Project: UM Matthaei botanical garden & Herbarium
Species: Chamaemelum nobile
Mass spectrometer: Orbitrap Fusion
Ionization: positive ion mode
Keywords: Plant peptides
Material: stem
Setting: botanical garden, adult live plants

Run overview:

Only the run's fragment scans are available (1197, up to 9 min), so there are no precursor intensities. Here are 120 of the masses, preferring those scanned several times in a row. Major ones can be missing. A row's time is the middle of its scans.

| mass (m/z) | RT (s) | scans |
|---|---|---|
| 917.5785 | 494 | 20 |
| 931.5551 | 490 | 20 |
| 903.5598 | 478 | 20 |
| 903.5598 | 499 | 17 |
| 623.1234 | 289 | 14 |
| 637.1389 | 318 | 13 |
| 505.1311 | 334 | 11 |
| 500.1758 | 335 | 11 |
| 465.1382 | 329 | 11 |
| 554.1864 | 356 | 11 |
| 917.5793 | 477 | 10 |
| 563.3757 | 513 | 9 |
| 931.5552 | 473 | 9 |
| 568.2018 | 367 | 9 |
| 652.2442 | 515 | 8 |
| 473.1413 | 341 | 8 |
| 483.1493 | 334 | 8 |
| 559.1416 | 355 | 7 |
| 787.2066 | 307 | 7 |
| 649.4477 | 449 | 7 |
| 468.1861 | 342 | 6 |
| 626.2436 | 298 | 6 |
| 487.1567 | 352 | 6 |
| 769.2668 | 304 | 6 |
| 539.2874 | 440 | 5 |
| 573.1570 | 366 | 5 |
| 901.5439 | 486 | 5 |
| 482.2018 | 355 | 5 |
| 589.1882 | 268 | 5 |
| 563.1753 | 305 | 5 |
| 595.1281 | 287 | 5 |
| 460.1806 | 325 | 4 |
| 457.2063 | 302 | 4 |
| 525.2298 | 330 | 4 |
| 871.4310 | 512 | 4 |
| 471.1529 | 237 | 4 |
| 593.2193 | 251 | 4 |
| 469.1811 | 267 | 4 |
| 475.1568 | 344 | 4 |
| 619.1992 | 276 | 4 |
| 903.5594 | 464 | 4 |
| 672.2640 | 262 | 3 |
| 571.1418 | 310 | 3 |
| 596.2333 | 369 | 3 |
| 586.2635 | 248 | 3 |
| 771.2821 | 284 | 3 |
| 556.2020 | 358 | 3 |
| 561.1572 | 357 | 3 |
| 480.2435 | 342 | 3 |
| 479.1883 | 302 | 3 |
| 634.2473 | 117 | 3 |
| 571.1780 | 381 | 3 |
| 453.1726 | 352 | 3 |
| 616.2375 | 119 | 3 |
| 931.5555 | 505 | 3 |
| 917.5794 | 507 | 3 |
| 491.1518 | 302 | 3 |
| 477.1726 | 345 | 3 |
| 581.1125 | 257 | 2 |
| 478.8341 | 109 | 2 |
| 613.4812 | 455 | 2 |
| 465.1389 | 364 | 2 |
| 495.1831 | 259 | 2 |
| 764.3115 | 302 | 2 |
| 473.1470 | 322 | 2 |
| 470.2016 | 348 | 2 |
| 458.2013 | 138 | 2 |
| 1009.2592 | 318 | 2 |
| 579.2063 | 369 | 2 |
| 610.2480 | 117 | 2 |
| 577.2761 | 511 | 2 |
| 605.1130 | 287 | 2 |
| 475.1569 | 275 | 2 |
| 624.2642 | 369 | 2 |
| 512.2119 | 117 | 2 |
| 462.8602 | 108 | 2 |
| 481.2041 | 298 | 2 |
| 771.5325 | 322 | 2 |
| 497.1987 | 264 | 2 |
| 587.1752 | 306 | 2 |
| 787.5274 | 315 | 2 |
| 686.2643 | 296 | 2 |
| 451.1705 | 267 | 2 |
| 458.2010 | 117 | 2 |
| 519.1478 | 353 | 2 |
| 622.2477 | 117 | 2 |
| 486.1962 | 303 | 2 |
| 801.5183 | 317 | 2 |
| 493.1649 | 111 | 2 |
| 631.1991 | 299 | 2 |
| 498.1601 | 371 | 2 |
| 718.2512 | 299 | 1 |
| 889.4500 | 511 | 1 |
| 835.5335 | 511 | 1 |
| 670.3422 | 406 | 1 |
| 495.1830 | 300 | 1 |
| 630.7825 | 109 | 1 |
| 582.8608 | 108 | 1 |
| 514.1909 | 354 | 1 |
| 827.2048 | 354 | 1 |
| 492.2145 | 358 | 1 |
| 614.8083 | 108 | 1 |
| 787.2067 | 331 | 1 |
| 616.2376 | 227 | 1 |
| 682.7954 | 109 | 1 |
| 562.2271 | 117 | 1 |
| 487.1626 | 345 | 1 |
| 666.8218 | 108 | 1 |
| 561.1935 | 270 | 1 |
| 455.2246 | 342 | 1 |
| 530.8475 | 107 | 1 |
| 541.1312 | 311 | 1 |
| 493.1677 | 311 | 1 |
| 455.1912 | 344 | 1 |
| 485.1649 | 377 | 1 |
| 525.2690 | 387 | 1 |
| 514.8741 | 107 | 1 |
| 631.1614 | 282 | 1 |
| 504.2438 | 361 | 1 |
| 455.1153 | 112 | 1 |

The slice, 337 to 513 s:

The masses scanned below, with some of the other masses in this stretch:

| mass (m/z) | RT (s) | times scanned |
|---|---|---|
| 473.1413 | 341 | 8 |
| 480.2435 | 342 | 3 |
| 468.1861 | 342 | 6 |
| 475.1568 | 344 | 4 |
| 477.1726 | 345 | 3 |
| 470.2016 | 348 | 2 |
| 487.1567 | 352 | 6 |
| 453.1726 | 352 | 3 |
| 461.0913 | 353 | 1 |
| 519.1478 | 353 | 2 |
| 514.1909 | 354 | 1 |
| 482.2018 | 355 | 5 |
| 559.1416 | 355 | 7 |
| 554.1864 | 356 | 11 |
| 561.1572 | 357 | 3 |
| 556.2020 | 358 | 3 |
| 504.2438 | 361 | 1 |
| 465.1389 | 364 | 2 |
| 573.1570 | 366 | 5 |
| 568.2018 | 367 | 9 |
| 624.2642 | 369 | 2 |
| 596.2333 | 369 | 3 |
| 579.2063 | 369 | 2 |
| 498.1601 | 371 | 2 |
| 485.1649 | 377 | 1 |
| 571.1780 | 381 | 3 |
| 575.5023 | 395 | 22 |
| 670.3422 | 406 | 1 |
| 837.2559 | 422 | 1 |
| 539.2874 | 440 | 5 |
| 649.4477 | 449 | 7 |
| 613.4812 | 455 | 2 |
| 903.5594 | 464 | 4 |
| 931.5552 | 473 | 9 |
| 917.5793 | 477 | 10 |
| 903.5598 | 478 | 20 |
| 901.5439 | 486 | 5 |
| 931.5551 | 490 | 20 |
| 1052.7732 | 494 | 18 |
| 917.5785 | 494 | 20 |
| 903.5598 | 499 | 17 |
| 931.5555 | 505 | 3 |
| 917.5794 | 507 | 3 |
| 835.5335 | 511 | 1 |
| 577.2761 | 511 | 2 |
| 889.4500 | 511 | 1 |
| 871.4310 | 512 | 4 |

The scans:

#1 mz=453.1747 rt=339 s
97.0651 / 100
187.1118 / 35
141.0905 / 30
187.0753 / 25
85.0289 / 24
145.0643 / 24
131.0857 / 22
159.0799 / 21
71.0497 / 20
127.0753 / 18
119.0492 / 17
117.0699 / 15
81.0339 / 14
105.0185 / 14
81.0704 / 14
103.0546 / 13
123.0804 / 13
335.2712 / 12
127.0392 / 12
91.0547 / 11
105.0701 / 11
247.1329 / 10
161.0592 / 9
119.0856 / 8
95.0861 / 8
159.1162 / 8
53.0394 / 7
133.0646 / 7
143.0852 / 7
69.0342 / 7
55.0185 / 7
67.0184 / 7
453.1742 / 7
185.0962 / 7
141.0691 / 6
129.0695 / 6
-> Likely formula C22H28O10 ([M+H]+, ion C22H29O10+). Confidence 0.87.
Peak formulas, by exact mass: 53.0394: C4H5+; 55.0185: C3H3O+; 67.0184: C4H3O+; 69.0342: C4H5O+; 71.0497: C4H7O+; 81.0339: C5H5O+; 81.0704: C6H9+; 85.0289: C4H5O2+; 91.0547: C7H7+; 95.0861: C7H11+; 97.0651: C6H9O+; 103.0546: C8H7+; 105.0185: C3H5O4+; 105.0701: C8H9+; 117.0699: C9H9+; 119.0492: C8H7O+; 119.0856: C9H11+; 123.0804: C8H11O+; 127.0392: C6H7O3+; 127.0753: C7H11O2+; 129.0695: C10H9+; 131.0857: C10H11+; 133.0646: C9H9O+; 141.0691: C11H9+; 141.0905: C8H13O2+; 143.0852: C11H11+; 145.0643: C10H9O+; 159.0799: C11H11O+; 159.1162: C12H15+; 161.0592: C10H9O2+; 185.0962: C13H13O+; 187.0753: C12H11O2+; 187.1118: C13H15O+; 247.1329: C15H19O3+; 453.1742: C22H29O10+ (precursor)

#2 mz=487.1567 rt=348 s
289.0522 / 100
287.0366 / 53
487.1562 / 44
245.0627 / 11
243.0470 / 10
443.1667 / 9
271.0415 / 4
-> Likely formula C23H28O10 ([M+Na]+, ion C23H28NaO10+). Confidence 0.98.
Peak formulas, by exact mass: 243.0470: C8H12NaO7+; 245.0627: C8H14NaO7+; 287.0366: C9H12NaO9+; 289.0522: C9H14NaO9+; 443.1667: C22H28NaO8+; 487.1562: C23H28NaO10+ (precursor)

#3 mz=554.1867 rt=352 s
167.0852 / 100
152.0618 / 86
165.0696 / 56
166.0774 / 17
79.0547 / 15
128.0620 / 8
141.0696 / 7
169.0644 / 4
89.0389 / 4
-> Likely formula C25H28O13 ([M+NH4]+, ion C25H32NO13+). Another ion of the same compound would help confirm this. Confidence 0.88.
Peak formulas, by exact mass: 79.0547: C6H7+; 89.0389: C7H5+; 141.0696: C11H9+; 152.0618: C12H8+•; 165.0696: C13H9+; 166.0774: C13H10+•; 167.0852: C13H11+; 169.0644: C12H9O+

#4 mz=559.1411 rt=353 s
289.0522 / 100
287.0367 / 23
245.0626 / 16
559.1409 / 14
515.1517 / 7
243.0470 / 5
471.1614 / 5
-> Elutes with scan 3, and the two masses fit one molecule, C25H28O13, as [M+NH4]+ there and [M+Na]+ here. The ion is then C25H28NaO13+.
Peak formulas, by exact mass: 243.0470: C8H12NaO7+; 245.0626: C8H14NaO7+; 287.0367: C9H12NaO9+; 289.0522: C9H14NaO9+; 471.1614: C23H28NaO9+; 515.1517: C24H28NaO11+; 559.1409: C25H28NaO13+ (precursor)

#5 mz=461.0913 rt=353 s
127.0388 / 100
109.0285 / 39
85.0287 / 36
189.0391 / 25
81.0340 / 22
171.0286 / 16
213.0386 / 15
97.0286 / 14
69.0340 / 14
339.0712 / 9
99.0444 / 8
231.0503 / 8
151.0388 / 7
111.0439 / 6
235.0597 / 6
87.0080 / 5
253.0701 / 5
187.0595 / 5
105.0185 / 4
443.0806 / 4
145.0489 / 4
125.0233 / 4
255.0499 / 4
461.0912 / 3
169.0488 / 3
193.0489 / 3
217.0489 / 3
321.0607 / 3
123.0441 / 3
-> Tentative composition C18H21O14+. Confidence 0.75.
Peak formulas, by exact mass: 69.0340: C4H5O+; 81.0340: C5H5O+; 85.0287: C4H5O2+; 87.0080: C3H3O3+; 97.0286: C5H5O2+; 99.0444: C5H7O2+; 109.0285: C6H5O2+; 111.0439: C6H7O2+; 127.0388: C6H7O3+; 151.0388: C8H7O3+; 171.0286: C7H7O5+; 187.0595: C8H11O5+; 189.0391: C7H9O6+; 213.0386: C9H9O6+; 231.0503: C9H11O7+; 235.0597: C12H11O5+; 253.0701: C12H13O6+; 339.0712: C15H15O9+; 461.0912: C18H21O14+ (precursor)

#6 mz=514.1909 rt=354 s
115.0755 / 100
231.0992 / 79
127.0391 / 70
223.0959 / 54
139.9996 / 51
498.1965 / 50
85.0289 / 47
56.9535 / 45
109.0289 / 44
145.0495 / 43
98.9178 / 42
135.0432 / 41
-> Likely formula C23H28O12 ([M+NH4]+, ion C23H32NO12+). Another ion of the same compound would help confirm this. Confidence 0.89.
Peak formulas, by exact mass: 85.0289: C4H5O2+; 109.0289: C6H5O2+; 115.0755: C6H11O2+; 127.0391: C6H7O3+; 135.0432: C8H7O2+; 145.0495: C6H9O4+; 223.0959: C12H15O4+

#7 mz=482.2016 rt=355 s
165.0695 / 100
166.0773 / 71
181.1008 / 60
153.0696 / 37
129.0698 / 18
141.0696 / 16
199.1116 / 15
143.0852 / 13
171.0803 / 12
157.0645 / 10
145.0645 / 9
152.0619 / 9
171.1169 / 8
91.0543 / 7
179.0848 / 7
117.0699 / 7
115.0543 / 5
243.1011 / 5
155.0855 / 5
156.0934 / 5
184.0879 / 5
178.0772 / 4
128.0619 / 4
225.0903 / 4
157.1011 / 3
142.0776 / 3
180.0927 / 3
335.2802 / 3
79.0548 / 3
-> Elutes with scan 2, and together they fit one molecule, C23H28O10, as [M+Na]+ there and [M+NH4]+ here. The ion is then C23H32NO10+.
Peak formulas, by exact mass: 91.0543: C7H7+; 115.0543: C9H7+; 117.0699: C9H9+; 129.0698: C10H9+; 141.0696: C11H9+; 143.0852: C11H11+; 145.0645: C10H9O+; 153.0696: C12H9+; 155.0855: C12H11+; 157.0645: C11H9O+; 165.0695: C13H9+; 166.0773: C13H10+•; 171.0803: C12H11O+; 171.1169: C13H15+; 179.0848: C14H11+; 181.1008: C14H13+; 199.1116: C14H15O+; 243.1011: C15H15O3+

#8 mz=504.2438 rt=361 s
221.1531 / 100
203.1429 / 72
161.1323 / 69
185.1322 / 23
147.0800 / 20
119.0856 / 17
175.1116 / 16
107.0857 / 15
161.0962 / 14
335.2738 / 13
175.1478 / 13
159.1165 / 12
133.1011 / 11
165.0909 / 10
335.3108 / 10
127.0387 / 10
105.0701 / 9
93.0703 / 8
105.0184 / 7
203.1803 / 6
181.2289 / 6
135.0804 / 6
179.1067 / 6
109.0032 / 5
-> Likely formula C23H34O11 ([M+NH4]+, ion C23H38NO11+). Confidence 0.98.
Peak formulas, by exact mass: 93.0703: C7H9+; 105.0184: C3H5O4+; 105.0701: C8H9+; 107.0857: C8H11+; 119.0856: C9H11+; 127.0387: C6H7O3+; 133.1011: C10H13+; 135.0804: C9H11O+; 147.0800: C10H11O+; 159.1165: C12H15+; 161.0962: C11H13O+; 161.1323: C12H17+; 165.0909: C10H13O2+; 175.1116: C12H15O+; 175.1478: C13H19+; 179.1067: C11H15O2+; 185.1322: C14H17+; 203.1429: C14H19O+; 203.1803: C15H23+; 221.1531: C14H21O2+

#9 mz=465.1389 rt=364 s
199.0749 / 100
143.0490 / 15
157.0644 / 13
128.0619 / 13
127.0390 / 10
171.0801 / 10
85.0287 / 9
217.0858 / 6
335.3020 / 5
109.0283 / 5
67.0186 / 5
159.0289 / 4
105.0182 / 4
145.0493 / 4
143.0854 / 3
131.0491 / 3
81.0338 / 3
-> Composition C22H25O11+; not identified further. Confidence 1.00.
Peak formulas, by exact mass: 67.0186: C4H3O+; 85.0287: C4H5O2+; 109.0283: C6H5O2+; 127.0390: C6H7O3+; 128.0619: C10H8+•; 143.0490: C10H7O+; 157.0644: C11H9O+; 159.0289: C6H7O5+; 171.0801: C12H11O+; 199.0749: C13H11O2+; 217.0858: C13H13O3+

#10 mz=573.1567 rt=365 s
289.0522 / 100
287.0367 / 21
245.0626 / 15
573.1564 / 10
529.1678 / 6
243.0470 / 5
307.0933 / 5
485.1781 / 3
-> Likely formula C26H30O13 ([M+Na]+, ion C26H30NaO13+). Confidence 0.90.
Peak formulas, by exact mass: 243.0470: C8H12NaO7+; 245.0626: C8H14NaO7+; 287.0367: C9H12NaO9+; 289.0522: C9H14NaO9+; 307.0933: C17H16NaO4+; 529.1678: C25H30NaO11+; 573.1564: C26H30NaO13+ (precursor)

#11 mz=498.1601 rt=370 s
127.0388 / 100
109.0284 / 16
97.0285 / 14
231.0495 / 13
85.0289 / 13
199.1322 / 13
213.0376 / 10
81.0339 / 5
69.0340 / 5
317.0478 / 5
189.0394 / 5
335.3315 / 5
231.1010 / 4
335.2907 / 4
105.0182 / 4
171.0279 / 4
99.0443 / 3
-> Likely formula C22H24O12 ([M+NH4]+, ion C22H28NO12+). Confidence 0.97.
Peak formulas, by exact mass: 69.0340: C4H5O+; 81.0339: C5H5O+; 85.0289: C4H5O2+; 97.0285: C5H5O2+; 109.0284: C6H5O2+; 127.0388: C6H7O3+; 189.0394: C7H9O6+; 199.1322: C11H19O3+; 231.0495: C9H11O7+; 231.1010: C14H15O3+

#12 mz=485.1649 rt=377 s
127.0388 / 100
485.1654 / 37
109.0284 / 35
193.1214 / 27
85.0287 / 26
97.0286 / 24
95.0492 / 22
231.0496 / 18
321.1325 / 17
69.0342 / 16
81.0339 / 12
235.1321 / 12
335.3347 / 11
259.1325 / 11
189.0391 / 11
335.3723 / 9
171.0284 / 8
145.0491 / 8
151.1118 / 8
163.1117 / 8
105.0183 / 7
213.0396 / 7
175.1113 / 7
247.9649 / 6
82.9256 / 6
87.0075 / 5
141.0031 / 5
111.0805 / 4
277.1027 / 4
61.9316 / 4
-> Likely formula C22H28O12 ([M+H]+, ion C22H29O12+). Confidence 0.85.
Peak formulas, by exact mass: 69.0342: C4H5O+; 81.0339: C5H5O+; 85.0287: C4H5O2+; 87.0075: C3H3O3+; 95.0492: C6H7O+; 97.0286: C5H5O2+; 105.0183: C3H5O4+; 109.0284: C6H5O2+; 111.0805: C7H11O+; 127.0388: C6H7O3+; 145.0491: C6H9O4+; 151.1118: C10H15O+; 163.1117: C11H15O+; 171.0284: C7H7O5+; 175.1113: C12H15O+; 189.0391: C7H9O6+; 213.0396: C9H9O6+; 231.0496: C9H11O7+; 235.1321: C14H19O3+; 259.1325: C16H19O3+; 321.1325: C17H21O6+; 485.1654: C22H29O12+ (precursor)

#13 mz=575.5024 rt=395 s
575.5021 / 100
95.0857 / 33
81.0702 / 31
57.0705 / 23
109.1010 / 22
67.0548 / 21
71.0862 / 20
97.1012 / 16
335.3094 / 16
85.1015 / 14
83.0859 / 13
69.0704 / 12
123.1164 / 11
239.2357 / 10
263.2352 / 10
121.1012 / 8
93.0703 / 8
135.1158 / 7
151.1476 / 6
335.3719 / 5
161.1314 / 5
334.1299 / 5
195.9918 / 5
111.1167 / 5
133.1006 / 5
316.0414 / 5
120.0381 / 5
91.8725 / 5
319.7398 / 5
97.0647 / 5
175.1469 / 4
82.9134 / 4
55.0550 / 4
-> Likely formula C37H68O5 ([M+H-H2O]+, ion C37H67O4+). Confidence 0.80.
Peak formulas, by exact mass: 55.0550: C4H7+; 57.0705: C4H9+; 67.0548: C5H7+; 69.0704: C5H9+; 71.0862: C5H11+; 81.0702: C6H9+; 83.0859: C6H11+; 85.1015: C6H13+; 93.0703: C7H9+; 95.0857: C7H11+; 97.0647: C6H9O+; 97.1012: C7H13+; 109.1010: C8H13+; 111.1167: C8H15+; 121.1012: C9H13+; 123.1164: C9H15+; 133.1006: C10H13+; 151.1476: C11H19+; 575.5021: C37H67O4+ (precursor)

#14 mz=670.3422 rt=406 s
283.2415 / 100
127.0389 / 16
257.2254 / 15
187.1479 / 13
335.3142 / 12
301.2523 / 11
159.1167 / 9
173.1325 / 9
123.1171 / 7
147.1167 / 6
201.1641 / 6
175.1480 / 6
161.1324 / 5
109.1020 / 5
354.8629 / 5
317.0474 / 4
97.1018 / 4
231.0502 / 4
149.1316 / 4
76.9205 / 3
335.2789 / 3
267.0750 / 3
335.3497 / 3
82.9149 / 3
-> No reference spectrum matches. Tentative formulas, best first: C33H52NO13+, score 0.40. By mass alone: 173.1325 C13H17+, 161.1324 C12H17+, 159.1167 C12H15+, 147.1167 C11H15+, 123.1171 C9H15+.

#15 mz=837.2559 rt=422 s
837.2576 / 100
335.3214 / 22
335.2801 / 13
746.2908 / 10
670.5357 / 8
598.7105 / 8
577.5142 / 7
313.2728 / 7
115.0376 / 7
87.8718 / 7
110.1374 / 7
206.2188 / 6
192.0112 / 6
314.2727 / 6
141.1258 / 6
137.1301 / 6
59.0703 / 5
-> Tentative composition C40H46NaO18+. Another ion of the same compound would help confirm this.

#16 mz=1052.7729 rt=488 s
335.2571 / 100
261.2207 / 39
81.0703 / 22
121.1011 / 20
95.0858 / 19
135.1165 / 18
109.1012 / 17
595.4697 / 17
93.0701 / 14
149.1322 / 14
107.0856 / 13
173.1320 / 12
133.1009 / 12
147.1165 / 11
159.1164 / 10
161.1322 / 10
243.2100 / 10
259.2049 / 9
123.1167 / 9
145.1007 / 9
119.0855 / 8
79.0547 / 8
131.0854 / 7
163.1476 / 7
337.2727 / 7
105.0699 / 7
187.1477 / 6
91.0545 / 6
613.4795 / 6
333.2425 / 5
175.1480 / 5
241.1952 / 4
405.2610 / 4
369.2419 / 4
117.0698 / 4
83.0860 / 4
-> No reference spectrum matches. No confident formula. By mass alone: 173.1320 C13H17+, 163.1476 C12H19+, 161.1322 C12H17+, 159.1164 C12H15+, 149.1322 C11H17+, 147.1165 C11H15+, 145.1007 C11H13+, 135.1165 C10H15+, 133.1009 C10H13+, 131.0854 C10H11+, 123.1167 C9H15+, 121.1011 C9H13+, 119.0855 C9H11+, 109.1012 C8H13+, 107.0856 C8H11+, 105.0699 C8H9+, 95.0858 C7H11+, 93.0701 C7H9+, 91.0545 C7H7+, 81.0703 C6H9+, 79.0547 C6H7+.

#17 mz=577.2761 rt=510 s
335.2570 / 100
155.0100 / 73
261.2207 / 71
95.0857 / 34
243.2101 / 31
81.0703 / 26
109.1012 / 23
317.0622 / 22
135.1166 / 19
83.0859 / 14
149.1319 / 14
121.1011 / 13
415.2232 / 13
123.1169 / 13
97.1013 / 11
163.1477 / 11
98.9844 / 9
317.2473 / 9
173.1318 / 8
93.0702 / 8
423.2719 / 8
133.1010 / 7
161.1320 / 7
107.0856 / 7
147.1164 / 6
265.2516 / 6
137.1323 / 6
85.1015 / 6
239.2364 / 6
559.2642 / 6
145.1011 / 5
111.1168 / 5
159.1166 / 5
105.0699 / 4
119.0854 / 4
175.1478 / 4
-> Tentative composition C27H46O11P+. Confidence 0.78.
Peak formulas, by exact mass: 81.0703: C6H9+; 83.0859: C6H11+; 85.1015: C6H13+; 93.0702: C7H9+; 95.0857: C7H11+; 97.1013: C7H13+; 98.9844: H4O4P+; 105.0699: C8H9+; 107.0856: C8H11+; 109.1012: C8H13+; 111.1168: C8H15+; 119.0854: C9H11+; 121.1011: C9H13+; 123.1169: C9H15+; 133.1010: C10H13+; 135.1166: C10H15+; 137.1323: C10H17+; 145.1011: C11H13+; 147.1164: C11H15+; 149.1319: C11H17+; 155.0100: C3H8O5P+; 159.1166: C12H15+; 161.1320: C12H17+; 163.1477: C12H19+; 173.1318: C13H17+; 175.1478: C13H19+; 239.2364: C16H31O+; 243.2101: C18H27+; 261.2207: C18H29O+; 265.2516: C18H33O+; 317.0622: C9H18O10P+; 317.2473: C21H33O2+; 335.2570: C21H35O3+; 415.2232: C21H36O6P+

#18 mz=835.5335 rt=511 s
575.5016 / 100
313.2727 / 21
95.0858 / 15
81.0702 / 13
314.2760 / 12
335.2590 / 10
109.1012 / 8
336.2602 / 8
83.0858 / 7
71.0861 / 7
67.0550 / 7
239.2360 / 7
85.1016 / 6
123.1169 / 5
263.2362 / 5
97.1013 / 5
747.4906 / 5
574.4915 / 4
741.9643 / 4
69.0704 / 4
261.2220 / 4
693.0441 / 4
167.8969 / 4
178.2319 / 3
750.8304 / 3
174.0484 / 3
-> Tentative composition C43H80O13P+. Confidence 0.64.
Peak formulas, by exact mass: 67.0550: C5H7+; 69.0704: C5H9+; 71.0861: C5H11+; 81.0702: C6H9+; 83.0858: C6H11+; 85.1016: C6H13+; 95.0858: C7H11+; 97.1013: C7H13+; 109.1012: C8H13+; 123.1169: C9H15+; 239.2360: C16H31O+; 263.2362: C18H31O+; 313.2727: C19H37O3+; 335.2590: C21H35O3+; 575.5016: C37H67O4+

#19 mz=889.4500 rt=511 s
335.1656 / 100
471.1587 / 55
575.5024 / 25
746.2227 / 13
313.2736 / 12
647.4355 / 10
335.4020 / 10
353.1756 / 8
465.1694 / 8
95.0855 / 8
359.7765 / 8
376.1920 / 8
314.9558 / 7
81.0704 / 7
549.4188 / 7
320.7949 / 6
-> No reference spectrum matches. No confident formula. By mass alone: 95.0855 C7H11+, 81.0704 C6H9+.

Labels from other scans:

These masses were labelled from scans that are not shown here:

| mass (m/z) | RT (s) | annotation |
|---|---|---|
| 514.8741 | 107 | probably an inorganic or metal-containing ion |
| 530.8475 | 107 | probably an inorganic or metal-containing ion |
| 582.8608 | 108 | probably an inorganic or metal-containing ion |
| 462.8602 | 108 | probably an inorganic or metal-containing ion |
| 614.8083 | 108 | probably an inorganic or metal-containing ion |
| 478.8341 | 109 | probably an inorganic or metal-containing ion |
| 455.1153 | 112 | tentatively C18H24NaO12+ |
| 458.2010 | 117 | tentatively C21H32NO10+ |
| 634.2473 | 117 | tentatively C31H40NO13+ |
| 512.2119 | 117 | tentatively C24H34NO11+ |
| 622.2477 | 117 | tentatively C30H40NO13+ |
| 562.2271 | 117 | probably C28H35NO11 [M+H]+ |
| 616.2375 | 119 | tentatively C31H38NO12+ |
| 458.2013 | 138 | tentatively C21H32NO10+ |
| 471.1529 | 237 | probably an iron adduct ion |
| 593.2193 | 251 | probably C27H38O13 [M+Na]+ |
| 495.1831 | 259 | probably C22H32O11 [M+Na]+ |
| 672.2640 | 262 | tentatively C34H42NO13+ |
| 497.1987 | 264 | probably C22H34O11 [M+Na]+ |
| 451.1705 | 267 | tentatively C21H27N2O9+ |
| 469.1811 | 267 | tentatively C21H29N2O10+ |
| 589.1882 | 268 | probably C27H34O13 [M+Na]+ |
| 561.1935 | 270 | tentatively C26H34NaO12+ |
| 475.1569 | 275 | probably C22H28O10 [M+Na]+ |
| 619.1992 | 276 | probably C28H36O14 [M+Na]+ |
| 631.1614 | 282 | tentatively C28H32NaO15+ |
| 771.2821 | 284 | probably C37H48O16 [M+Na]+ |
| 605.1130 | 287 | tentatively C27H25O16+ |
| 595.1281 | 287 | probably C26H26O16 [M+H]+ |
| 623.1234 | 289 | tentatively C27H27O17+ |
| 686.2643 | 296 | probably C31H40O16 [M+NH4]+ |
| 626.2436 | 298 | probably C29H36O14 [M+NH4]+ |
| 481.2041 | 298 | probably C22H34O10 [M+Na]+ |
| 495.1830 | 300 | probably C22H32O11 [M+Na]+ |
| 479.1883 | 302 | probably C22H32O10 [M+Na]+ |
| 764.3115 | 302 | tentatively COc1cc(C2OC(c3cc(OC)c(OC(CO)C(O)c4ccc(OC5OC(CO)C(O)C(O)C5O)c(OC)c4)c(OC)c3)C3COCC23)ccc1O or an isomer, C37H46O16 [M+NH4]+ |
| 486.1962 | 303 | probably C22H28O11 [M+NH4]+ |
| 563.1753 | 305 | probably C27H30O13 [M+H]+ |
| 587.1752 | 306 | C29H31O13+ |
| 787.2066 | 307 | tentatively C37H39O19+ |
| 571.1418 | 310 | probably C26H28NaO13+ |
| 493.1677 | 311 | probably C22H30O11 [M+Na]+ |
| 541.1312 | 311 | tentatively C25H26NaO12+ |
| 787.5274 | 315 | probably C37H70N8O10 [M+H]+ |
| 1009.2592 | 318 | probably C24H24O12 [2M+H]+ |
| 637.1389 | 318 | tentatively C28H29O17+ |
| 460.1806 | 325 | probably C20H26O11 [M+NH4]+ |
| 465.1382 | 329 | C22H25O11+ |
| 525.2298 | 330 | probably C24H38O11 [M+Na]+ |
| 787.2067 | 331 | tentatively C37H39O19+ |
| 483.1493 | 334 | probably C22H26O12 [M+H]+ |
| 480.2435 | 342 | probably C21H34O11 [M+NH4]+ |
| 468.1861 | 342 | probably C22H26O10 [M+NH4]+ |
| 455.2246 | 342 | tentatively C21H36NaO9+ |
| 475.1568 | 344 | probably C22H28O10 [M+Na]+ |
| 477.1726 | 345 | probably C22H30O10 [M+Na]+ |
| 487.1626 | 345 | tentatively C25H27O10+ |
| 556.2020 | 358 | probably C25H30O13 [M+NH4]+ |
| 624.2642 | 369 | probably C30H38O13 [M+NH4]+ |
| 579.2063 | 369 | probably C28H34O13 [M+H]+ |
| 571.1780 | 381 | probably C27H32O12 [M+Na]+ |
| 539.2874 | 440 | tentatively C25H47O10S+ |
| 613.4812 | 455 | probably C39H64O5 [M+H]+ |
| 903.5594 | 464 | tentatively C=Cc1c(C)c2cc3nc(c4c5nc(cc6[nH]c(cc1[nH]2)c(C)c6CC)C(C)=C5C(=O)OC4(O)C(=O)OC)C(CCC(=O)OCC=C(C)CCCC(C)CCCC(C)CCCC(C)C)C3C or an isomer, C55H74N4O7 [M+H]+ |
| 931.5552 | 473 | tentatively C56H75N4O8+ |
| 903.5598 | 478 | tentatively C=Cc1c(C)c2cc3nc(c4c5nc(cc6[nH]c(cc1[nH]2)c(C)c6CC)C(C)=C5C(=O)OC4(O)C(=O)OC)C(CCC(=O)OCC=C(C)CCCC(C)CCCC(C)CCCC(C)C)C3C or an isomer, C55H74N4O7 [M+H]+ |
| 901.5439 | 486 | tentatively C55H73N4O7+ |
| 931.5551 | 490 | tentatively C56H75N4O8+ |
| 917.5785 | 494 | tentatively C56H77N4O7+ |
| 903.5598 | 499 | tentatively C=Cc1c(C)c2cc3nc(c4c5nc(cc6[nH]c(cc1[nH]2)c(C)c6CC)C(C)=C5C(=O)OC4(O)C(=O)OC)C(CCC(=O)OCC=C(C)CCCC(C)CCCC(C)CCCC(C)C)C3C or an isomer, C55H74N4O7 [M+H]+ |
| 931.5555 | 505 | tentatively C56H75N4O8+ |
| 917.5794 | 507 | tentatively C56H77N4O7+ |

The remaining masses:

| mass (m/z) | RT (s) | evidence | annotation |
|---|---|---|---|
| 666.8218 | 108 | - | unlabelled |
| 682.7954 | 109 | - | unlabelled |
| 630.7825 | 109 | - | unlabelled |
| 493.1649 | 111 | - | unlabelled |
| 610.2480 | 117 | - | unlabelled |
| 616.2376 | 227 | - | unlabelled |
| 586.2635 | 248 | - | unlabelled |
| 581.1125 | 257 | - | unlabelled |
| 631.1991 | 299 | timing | probably [M+Na]+ of the molecule that gives 626.2436 (C29H36O14) |
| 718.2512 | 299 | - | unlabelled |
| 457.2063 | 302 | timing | probably [M+H]+ of the molecule that gives 479.1883 (C22H32O10) |
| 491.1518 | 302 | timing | probably [M+Na]+ of the molecule that gives 486.1962 (C22H28O11) |
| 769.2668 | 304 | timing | probably [M+Na]+ of the molecule that gives 764.3115 (C37H46O16) |
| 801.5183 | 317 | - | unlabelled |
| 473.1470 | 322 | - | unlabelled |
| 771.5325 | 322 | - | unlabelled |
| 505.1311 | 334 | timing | probably [M+Na]+ of the molecule that gives 483.1493 (C22H26O12) |
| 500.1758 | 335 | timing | probably [M+NH4]+ of the molecule that gives 483.1493 (C22H26O12) |
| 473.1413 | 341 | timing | probably [M+Na]+ of the molecule that gives 468.1861 (C22H26O10) |
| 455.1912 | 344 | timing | probably [M+H]+ of the molecule that gives 477.1726 (C22H30O10) |
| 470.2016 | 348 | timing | probably [M+NH4]+ of the molecule that gives 475.1568 (C22H28O10) |
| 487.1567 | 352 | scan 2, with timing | probably [M+Na]+ of the molecule that gives 482.2018 (C23H28O10) |
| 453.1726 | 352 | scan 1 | probably C22H28O10 [M+H]+ |
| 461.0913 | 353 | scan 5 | tentatively C18H21O14+ |
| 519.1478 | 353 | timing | probably [M+Na]+ of the molecule that gives 514.1909 (C23H28O12) |
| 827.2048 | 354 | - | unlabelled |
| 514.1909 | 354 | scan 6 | probably C23H28O12 [M+NH4]+ |
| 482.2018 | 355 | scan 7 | probably C23H28O10 [M+NH4]+ |
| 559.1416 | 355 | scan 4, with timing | probably [M+Na]+ of the molecule that gives 554.1864 (C25H28O13) |
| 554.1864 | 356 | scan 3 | probably C25H28O13 [M+NH4]+ |
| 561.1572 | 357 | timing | probably [M+Na]+ of the molecule that gives 556.2020 (C25H30O13) |
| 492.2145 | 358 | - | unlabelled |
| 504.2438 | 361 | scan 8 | probably C23H34O11 [M+NH4]+ |
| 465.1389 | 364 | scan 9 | C22H25O11+ |
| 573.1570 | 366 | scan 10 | probably C26H30O13 [M+Na]+ |
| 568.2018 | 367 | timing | probably [M+NH4]+ of the molecule that gives 573.1570 (C26H30O13) |
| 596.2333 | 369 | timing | probably [M+NH4]+ of the molecule that gives 579.2063 (C28H34O13) |
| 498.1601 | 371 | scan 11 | probably C22H24O12 [M+NH4]+ |
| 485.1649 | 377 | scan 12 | probably C22H28O12 [M+H]+ |
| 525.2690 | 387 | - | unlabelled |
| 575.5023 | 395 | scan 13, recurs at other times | probably C37H68O5 [M+H-H2O]+ (perhaps background, or a peak's tail) |
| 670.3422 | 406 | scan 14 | unlabelled |
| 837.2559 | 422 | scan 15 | tentatively C40H46NaO18+ |
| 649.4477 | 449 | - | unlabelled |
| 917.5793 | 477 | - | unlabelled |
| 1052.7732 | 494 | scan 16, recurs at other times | unlabelled (perhaps background, or a peak's tail) |
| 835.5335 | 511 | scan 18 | tentatively C43H80O13P+ |
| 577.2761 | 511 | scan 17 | tentatively C27H46O11P+ |
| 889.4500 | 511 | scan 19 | unlabelled |
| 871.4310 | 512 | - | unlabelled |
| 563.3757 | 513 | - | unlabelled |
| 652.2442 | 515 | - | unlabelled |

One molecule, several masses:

- At 298 s, 2 masses probably come from one molecule, C29H36O14: 626.2436 [M+NH4]+ and 631.1991 [M+Na]+.
- At 302 s, 2 masses probably come from one molecule, C22H32O10: 479.1883 [M+Na]+ and 457.2063 [M+H]+.
- At 302 s, 2 masses probably come from one molecule, tentatively COc1cc(C2OC(c3cc(OC)c(OC(CO)C(O)c4ccc(OC5OC(CO)C(O)C(O)C5O)c(OC)c4)c(OC)c3)C3COCC23)ccc1O or an isomer (C37H46O16): 764.3115 [M+NH4]+ and 769.2668 [M+Na]+.
- At 303 s, 2 masses probably come from one molecule, C22H28O11: 486.1962 [M+NH4]+ and 491.1518 [M+Na]+.
- At 334 s, 3 masses probably come from one molecule, C22H26O12: 483.1493 [M+H]+, 505.1311 [M+Na]+ and 500.1758 [M+NH4]+.
- At 342 s, 2 masses probably come from one molecule, C22H26O10: 468.1861 [M+NH4]+ and 473.1413 [M+Na]+.
- At 344 s, 2 masses probably come from one molecule, C22H28O10: 475.1568 [M+Na]+ and 470.2016 [M+NH4]+.
- At 345 s, 2 masses probably come from one molecule, C22H30O10: 477.1726 [M+Na]+ and 455.1912 [M+H]+.
- At 354 s, 2 masses probably come from one molecule, C23H28O12: 514.1909 [M+NH4]+ and 519.1478 [M+Na]+.
- At 355 s, 2 masses probably come from one molecule, C23H28O10: 482.2018 [M+NH4]+ and 487.1567 [M+Na]+.
- At 356 s, 2 masses probably come from one molecule, C25H28O13: 554.1864 [M+NH4]+ and 559.1416 [M+Na]+.
- At 358 s, 2 masses probably come from one molecule, C25H30O13: 556.2020 [M+NH4]+ and 561.1572 [M+Na]+.
- At 366 s, 2 masses probably come from one molecule, C26H30O13: 573.1570 [M+Na]+ and 568.2018 [M+NH4]+.
- At 369 s, 2 masses probably come from one molecule, C28H34O13: 579.2063 [M+H]+ and 596.2333 [M+NH4]+.